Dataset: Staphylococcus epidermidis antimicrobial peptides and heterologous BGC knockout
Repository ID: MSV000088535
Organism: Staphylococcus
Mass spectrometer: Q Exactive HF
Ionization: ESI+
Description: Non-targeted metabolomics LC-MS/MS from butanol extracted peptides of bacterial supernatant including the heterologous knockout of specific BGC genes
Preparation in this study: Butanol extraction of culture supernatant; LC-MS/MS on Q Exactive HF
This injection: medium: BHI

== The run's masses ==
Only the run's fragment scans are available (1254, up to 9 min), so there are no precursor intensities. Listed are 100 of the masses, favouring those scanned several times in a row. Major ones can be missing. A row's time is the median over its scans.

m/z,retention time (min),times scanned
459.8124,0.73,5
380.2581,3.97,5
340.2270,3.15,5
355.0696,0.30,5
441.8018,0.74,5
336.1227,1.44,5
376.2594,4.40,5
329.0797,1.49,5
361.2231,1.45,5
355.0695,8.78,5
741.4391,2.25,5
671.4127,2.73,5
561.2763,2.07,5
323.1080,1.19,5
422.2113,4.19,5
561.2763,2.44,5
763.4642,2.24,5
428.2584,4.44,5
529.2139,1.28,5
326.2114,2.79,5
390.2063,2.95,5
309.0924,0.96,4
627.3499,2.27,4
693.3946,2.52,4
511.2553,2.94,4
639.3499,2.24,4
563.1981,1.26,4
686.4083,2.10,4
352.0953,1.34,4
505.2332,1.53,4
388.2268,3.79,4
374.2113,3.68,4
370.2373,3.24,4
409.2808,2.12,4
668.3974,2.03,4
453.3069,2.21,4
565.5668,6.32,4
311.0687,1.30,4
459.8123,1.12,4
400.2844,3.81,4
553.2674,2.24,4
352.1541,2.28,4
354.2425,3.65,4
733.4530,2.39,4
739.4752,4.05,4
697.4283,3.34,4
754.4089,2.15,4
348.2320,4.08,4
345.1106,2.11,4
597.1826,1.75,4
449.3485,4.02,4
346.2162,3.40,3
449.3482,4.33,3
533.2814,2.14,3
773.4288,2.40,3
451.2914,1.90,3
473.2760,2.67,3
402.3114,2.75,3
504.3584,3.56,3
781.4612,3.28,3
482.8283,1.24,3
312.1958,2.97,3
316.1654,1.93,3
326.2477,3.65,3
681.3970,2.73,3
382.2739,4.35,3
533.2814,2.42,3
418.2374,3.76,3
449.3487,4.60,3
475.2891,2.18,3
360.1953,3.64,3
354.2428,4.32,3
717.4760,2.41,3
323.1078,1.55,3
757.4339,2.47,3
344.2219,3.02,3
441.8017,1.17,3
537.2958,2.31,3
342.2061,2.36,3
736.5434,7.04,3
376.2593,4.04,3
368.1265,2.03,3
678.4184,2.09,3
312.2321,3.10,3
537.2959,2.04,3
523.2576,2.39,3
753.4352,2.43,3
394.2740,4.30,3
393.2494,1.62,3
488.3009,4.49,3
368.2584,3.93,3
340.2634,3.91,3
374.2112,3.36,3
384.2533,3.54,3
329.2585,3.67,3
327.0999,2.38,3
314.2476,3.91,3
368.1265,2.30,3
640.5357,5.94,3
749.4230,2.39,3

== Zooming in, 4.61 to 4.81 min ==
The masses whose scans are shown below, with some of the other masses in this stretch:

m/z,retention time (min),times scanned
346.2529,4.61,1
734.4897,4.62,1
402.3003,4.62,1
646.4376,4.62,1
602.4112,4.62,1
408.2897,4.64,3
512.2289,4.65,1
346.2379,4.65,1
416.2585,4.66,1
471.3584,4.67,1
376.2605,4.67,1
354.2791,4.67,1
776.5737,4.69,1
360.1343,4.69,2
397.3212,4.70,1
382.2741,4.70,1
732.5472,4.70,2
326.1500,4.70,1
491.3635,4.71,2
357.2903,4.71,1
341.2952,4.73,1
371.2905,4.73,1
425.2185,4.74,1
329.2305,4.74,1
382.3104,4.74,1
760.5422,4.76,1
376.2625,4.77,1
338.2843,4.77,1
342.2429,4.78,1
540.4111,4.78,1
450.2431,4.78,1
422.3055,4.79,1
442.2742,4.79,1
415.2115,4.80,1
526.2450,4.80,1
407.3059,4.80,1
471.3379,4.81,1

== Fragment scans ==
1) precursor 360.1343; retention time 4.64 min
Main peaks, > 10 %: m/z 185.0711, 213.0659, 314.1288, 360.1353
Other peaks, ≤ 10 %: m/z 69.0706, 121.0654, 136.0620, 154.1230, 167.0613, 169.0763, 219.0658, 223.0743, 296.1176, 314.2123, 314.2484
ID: Composition C21H18N3O3+; not identified further. Estimated probability 1.00.
Peak formulas, by exact mass: 69.0706 = C5H9+; 121.0654 = C8H9O+; 167.0613 = C11H7N2+; 169.0763 = C11H9N2+; 185.0711 = C11H9N2O+; 213.0659 = C12H9N2O2+; 314.1288 = C20H16N3O+ (CH2O2 lost); 360.1353 = C21H18N3O3+ (precursor)

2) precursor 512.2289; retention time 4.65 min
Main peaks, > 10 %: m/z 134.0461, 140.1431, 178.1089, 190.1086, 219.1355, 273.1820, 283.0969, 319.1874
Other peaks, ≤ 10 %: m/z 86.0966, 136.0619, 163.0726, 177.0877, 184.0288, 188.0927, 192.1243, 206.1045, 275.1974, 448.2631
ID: By mass alone: 136.0619 C5H6N5+, 134.0461 C5H4N5+, 86.0966 C5H12N+.

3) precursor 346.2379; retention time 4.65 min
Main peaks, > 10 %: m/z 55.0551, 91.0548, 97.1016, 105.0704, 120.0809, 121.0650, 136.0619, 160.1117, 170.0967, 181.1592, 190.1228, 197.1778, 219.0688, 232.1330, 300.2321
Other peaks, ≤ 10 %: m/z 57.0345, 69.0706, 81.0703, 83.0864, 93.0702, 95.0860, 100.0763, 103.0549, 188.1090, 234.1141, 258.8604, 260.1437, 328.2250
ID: Composition C21H32NO3+; not identified further. Estimated probability 0.95.
Peak formulas, by exact mass: 55.0551 = C4H7+; 57.0345 = C3H5O+; 69.0706 = C5H9+; 81.0703 = C6H9+; 83.0864 = C6H11+; 91.0548 = C7H7+; 93.0702 = C7H9+; 95.0860 = C7H11+; 97.1016 = C7H13+; 100.0763 = C5H10NO+; 103.0549 = C8H7+; 105.0704 = C8H9+; 120.0809 = C8H10N+; 121.0650 = C8H9O+; 160.1117 = C11H14N+; 170.0967 = C12H12N+; 181.1592 = C12H21O+; 190.1228 = C12H16NO+; 232.1330 = C14H18NO2+; 234.1141 = C13H16NO3+; 300.2321 = C20H30NO+ (CH2O2 lost)

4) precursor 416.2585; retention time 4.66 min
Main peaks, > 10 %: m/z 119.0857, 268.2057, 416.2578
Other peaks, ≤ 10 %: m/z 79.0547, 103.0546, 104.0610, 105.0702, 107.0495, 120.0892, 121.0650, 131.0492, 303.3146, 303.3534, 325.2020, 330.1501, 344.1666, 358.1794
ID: Tentative composition C28H34NO2+. Estimated probability 0.66.
Peak formulas, by exact mass: 79.0547 = C6H7+; 103.0546 = C8H7+; 105.0702 = C8H9+; 107.0495 = C7H7O+; 119.0857 = C9H11+; 121.0650 = C8H9O+; 131.0492 = C9H7O+; 330.1501 = C22H20NO2+ (C6H14 lost); 416.2578 = C28H34NO2+ (precursor)
Ranked candidates for C28H33NO2 [M+H]+: Metapristone, CC#CC1(O)CCC2C3CCC4=CC(=O)CCC4=C3C(c3ccc(NC)cc3)CC21C: 31%; not listed: 69%

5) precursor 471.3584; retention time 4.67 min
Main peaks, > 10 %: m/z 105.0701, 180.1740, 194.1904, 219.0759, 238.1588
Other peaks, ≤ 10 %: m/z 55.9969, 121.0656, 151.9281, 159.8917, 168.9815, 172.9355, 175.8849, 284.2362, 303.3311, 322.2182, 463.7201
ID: Tentative composition C29H47N2O3+. Estimated probability 0.72.
Peak formulas, by exact mass: 105.0701 = C8H9+; 121.0656 = C8H9O+; 194.1904 = C13H24N+; 238.1588 = C17H20N+

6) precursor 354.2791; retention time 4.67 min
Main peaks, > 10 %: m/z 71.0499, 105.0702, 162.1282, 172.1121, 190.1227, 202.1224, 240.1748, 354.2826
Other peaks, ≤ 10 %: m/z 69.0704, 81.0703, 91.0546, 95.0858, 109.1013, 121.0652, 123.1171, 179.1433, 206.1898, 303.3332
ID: Composition C24H36NO+; not identified further. Estimated probability 0.96.
Peak formulas, by exact mass: 69.0704 = C5H9+; 71.0499 = C4H7O+; 81.0703 = C6H9+; 91.0546 = C7H7+; 95.0858 = C7H11+; 105.0702 = C8H9+; 109.1013 = C8H13+; 121.0652 = C8H9O+; 123.1171 = C9H15+; 162.1282 = C11H16N+; 172.1121 = C12H14N+; 179.1433 = C12H19O+; 190.1227 = C12H16NO+; 202.1224 = C13H16NO+; 240.1748 = C17H22N+; 354.2826 = C24H36NO+ (precursor)

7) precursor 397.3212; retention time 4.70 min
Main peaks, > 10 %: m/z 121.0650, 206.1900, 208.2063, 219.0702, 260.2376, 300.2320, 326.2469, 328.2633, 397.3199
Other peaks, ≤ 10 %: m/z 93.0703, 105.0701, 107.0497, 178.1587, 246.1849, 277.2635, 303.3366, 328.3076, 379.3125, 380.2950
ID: Composition C26H41N2O+; not identified further.

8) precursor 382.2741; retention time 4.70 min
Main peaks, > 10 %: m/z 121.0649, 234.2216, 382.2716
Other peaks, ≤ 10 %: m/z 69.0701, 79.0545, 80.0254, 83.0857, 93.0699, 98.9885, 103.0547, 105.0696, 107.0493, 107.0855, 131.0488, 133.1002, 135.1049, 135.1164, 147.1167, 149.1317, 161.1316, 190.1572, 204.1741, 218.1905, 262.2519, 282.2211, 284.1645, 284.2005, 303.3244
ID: Candidate ion formulas, none certain: C25H36NO2+, score 0.73. The first would be C25H35NO2 as [M+H]+. Assuming C25H36NO2+: fragments: 284.1645 C18H22NO2+, 234.2216 C16H28N+, 218.1905 C15H24N+, 147.1167 C11H15+, 135.1164 C10H15+, 131.0488 C9H7O+, 121.0649 C8H9O+, 107.0855 C8H11+, 107.0493 C7H7O+, 105.0696 C8H9+, 103.0547 C8H7+, 93.0699 C7H9+, 83.0857 C6H11+, 79.0545 C6H7+, 69.0701 C5H9+.

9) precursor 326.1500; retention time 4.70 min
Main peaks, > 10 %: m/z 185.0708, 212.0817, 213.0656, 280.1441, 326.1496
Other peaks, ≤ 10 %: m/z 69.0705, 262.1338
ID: Ion C18H20N3O3+, likely [M+H]+ of C18H19N3O3; structure open. Estimated probability 1.00.
Peak formulas, by exact mass: 69.0705 = C5H9+; 185.0708 = C11H9N2O+; 212.0817 = C12H10N3O+; 213.0656 = C12H9N2O2+; 262.1338 = C17H16N3+ (CH2O2 + H2O lost); 326.1496 = C18H20N3O3+ (precursor)
Ranked candidates for C18H19N3O3 [M+H]+: CCC(C)C(NC(=O)c1cc2c(cn1)[nH]c1ccccc12)C(=O)O: 5%; CC(C)CC(NC(=O)c1nccc2c1[nH]c1ccccc12)C(=O)O (in silico): 4%; CC(C)CC(NC(=O)c1cc2c(cn1)[nH]c1ccccc12)C(=O)O: 3%; not listed: 88%

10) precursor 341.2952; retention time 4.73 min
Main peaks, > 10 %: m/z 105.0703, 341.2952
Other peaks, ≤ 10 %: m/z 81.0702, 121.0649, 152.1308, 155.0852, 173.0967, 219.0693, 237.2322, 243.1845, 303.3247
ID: Tentative composition C23H37N2+. Estimated probability 0.64.
Peak formulas, by exact mass: 81.0702 = C6H9+; 105.0703 = C8H9+; 155.0852 = C12H11+; 237.2322 = C15H29N2+; 341.2952 = C23H37N2+ (precursor)
Ranked candidates for C23H36N2 [M+H]+: N-[(1S,2S)-2-phenylcyclopentyl]-1-azacyclotridecen-2-amine, c1ccc(C2CCCC2NC2=NCCCCCCCCCCC2)cc1: 31%; not listed: 69%

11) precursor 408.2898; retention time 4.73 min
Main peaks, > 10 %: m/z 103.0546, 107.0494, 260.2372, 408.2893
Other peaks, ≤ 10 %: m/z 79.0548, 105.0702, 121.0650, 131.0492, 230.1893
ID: Composition C27H38NO2+; not identified further. Estimated probability 0.99.
Peak formulas, by exact mass: 79.0548 = C6H7+; 103.0546 = C8H7+; 105.0702 = C8H9+; 107.0494 = C7H7O+; 121.0650 = C8H9O+; 131.0492 = C9H7O+; 260.2372 = C18H30N+; 408.2893 = C27H38NO2+ (precursor)

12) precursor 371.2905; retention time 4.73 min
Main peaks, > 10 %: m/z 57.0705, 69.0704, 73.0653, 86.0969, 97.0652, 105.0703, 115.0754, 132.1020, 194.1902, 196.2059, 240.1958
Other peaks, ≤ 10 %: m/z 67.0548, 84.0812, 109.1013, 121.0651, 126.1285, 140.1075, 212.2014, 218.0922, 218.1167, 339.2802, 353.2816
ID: Ion C20H39N2O4+, likely [M+H]+ of C20H38N2O4; structure open. Estimated probability 0.86.
Peak formulas, by exact mass: 57.0705 = C4H9+; 67.0548 = C5H7+; 69.0704 = C5H9+; 73.0653 = C4H9O+; 84.0812 = C5H10N+; 86.0969 = C5H12N+; 97.0652 = C6H9O+; 105.0703 = C8H9+; 109.1013 = C8H13+; 115.0754 = C6H11O2+; 121.0651 = C8H9O+; 126.1285 = C8H16N+; 132.1020 = C6H14NO2+; 140.1075 = C8H14NO+; 194.1902 = C13H24N+; 196.2059 = C13H26N+; 212.2014 = C13H26NO+; 240.1958 = C14H26NO2+; 353.2816 = C20H37N2O3+ (H2O lost)

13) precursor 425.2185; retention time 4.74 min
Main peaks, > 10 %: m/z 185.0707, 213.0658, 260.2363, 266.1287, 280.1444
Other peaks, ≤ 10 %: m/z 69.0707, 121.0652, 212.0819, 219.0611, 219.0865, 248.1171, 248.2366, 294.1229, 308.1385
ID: Ion C23H29N4O4+, likely [M+H]+ of C23H28N4O4; structure open. Estimated probability 0.94. Likely class: Carboxylic acids and derivatives.
Peak formulas, by exact mass: 69.0707 = C5H9+; 121.0652 = C8H9O+; 185.0707 = C11H9N2O+; 212.0819 = C12H10N3O+; 213.0658 = C12H9N2O2+; 266.1287 = C16H16N3O+; 280.1444 = C17H18N3O+
Ranked candidates for C23H28N4O4 [M+H]+: CC(C)CC(NC(=O)c1cc2c(cn1)[nH]c1ccccc12)C(=O)NC(C(=O)O)C(C)C: 21%; CCC(C)C(NC(=O)c1cc2c(cn1)[nH]c1ccccc12)C(=O)NC(C(=O)O)C(C)C: 19%; not listed: 60%

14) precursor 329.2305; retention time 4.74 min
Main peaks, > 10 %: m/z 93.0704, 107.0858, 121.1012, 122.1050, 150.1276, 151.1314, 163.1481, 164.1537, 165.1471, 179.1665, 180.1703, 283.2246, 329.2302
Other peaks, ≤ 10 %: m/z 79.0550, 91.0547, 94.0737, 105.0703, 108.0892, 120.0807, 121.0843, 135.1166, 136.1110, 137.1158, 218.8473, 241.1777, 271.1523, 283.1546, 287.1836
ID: Composition C21H30NO2+; not identified further. The selected precursor is its M+1 isotope peak.

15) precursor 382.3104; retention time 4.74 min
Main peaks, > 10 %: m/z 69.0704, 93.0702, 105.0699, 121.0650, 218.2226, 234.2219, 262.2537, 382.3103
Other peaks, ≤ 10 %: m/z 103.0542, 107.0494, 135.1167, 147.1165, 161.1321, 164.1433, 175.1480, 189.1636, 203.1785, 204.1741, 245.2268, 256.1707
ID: Ion C26H40NO+, likely [M+H]+ of C26H39NO; structure open. Estimated probability 0.72.
Peak formulas, by exact mass: 69.0704 = C5H9+; 93.0702 = C7H9+; 103.0542 = C8H7+; 105.0699 = C8H9+; 107.0494 = C7H7O+; 121.0650 = C8H9O+; 135.1167 = C10H15+; 147.1165 = C11H15+; 161.1321 = C12H17+; 164.1433 = C11H18N+; 175.1480 = C13H19+; 189.1636 = C14H21+; 234.2219 = C16H28N+; 245.2268 = C18H29+; 256.1707 = C17H22NO+; 262.2537 = C18H32N+; 382.3103 = C26H40NO+ (precursor)

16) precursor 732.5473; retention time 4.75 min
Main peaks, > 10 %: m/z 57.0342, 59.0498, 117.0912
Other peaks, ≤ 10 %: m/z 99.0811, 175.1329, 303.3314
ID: C36H74O13, seen as [M+NH4]+; assigned to PPG (12), CC(O)COC(C)COC(C)COC(C)COC(C)COC(C)COC(C)COC(C)COC(C)COC(C)COC(C)COC(C)CO. Estimated probability 0.94. Likely class: Organooxygen compounds.
Peak formulas, by exact mass: 57.0342 = C3H5O+; 59.0498 = C3H7O+; 99.0811 = C6H11O+; 117.0912 = C6H13O2+; 175.1329 = C9H19O3+
Ranked candidates for C36H74O13 [M+NH4]+: PPG (12), CC(O)COC(C)COC(C)COC(C)COC(C)COC(C)COC(C)COC(C)COC(C)COC(C)COC(C)COC(C)CO: 94%; not listed: 6%

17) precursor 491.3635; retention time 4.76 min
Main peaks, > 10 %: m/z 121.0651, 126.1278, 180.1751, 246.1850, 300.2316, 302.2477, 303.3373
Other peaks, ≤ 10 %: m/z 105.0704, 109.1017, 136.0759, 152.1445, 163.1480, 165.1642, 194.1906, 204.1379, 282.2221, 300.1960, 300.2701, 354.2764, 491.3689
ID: The ion at 246.1850 would be the monomer if this is a proton-bound dimer. By mass alone: 126.1278 C8H16N+, 121.0651 C8H9O+, 105.0704 C8H9+.

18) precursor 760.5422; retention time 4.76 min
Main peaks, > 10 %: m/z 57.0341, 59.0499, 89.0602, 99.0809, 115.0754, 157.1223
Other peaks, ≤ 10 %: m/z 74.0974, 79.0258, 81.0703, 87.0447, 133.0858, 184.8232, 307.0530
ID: Tentative composition C37H78NO14+. Estimated probability 0.70.
Peak formulas, by exact mass: 57.0341 = C3H5O+; 59.0499 = C3H7O+; 81.0703 = C6H9+; 87.0447 = C4H7O2+; 89.0602 = C4H9O2+; 99.0809 = C6H11O+; 115.0754 = C6H11O2+; 133.0858 = C6H13O3+; 157.1223 = C9H17O2+

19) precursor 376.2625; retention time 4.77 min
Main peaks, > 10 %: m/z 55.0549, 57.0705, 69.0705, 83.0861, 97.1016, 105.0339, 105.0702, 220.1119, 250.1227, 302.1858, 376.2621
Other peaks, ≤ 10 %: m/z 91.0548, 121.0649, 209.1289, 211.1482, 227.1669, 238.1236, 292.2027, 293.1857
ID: Candidate ion formulas, none certain: C26H34NO+, score 0.11. By mass alone: 121.0649 C8H9O+, 105.0702 C8H9+, 97.1016 C7H13+, 91.0548 C7H7+, 83.0861 C6H11+, 69.0705 C5H9+, 57.0705 C4H9+.

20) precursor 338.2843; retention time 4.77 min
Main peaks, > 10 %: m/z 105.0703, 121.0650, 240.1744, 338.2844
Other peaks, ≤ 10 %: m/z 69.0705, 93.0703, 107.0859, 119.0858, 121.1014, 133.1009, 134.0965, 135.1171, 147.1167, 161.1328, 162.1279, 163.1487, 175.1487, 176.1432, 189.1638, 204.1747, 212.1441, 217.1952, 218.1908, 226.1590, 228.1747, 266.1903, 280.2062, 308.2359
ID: Ion C24H36N+, likely [M+H]+ of C24H35N; structure open. Estimated probability 0.85.
Peak formulas, by exact mass: 69.0705 = C5H9+; 93.0703 = C7H9+; 105.0703 = C8H9+; 107.0859 = C8H11+; 119.0858 = C9H11+; 121.1014 = C9H13+; 133.1009 = C10H13+; 134.0965 = C9H12N+; 135.1171 = C10H15+; 147.1167 = C11H15+; 161.1328 = C12H17+; 162.1279 = C11H16N+; 163.1487 = C12H19+; 175.1487 = C13H19+; 176.1432 = C12H18N+; 189.1638 = C14H21+; 204.1747 = C14H22N+; 212.1441 = C15H18N+; 217.1952 = C16H25+; 218.1908 = C15H24N+; 226.1590 = C16H20N+; 228.1747 = C16H22N+; 240.1744 = C17H22N+ (C7H14 lost); 266.1903 = C19H24N+ (C5H12 lost); 280.2062 = C20H26N+ (C4H10 lost); 338.2844 = C24H36N+ (precursor)

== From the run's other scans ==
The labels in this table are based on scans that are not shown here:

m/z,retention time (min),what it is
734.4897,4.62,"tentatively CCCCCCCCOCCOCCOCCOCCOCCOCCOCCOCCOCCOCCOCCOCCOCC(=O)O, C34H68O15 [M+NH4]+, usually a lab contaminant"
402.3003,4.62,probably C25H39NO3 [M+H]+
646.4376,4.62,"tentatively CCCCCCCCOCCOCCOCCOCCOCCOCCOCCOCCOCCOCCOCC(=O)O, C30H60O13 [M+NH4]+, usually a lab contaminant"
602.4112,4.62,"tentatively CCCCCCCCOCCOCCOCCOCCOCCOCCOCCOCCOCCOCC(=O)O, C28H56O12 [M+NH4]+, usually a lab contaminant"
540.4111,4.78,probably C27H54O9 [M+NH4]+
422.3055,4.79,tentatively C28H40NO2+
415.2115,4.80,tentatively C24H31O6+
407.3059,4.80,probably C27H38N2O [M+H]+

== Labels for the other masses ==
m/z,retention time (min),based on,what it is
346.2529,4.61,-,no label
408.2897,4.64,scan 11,C27H38NO2+
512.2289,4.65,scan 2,no label
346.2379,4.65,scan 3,C21H32NO3+
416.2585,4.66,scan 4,tentatively C28H34NO2+
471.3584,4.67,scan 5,tentatively C29H47N2O3+
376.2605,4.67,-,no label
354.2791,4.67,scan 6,C24H36NO+
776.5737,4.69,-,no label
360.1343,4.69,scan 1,C21H18N3O3+
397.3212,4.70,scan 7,probably C26H41N2O+
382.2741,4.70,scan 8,no label
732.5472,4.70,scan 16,"PPG (12), C36H74O13 [M+NH4]+, usually a lab contaminant"
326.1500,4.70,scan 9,probably C18H19N3O3 [M+H]+
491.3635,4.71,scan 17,no label
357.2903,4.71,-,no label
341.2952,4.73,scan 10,tentatively C23H37N2+
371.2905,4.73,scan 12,probably C20H38N2O4 [M+H]+
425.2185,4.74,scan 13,probably C23H28N4O4 [M+H]+
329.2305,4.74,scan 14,perhaps an isotope peak of C21H30NO2+
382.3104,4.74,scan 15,probably C26H39NO [M+H]+
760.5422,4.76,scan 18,tentatively C37H78NO14+
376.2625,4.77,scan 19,no label
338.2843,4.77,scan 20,probably C24H35N [M+H]+
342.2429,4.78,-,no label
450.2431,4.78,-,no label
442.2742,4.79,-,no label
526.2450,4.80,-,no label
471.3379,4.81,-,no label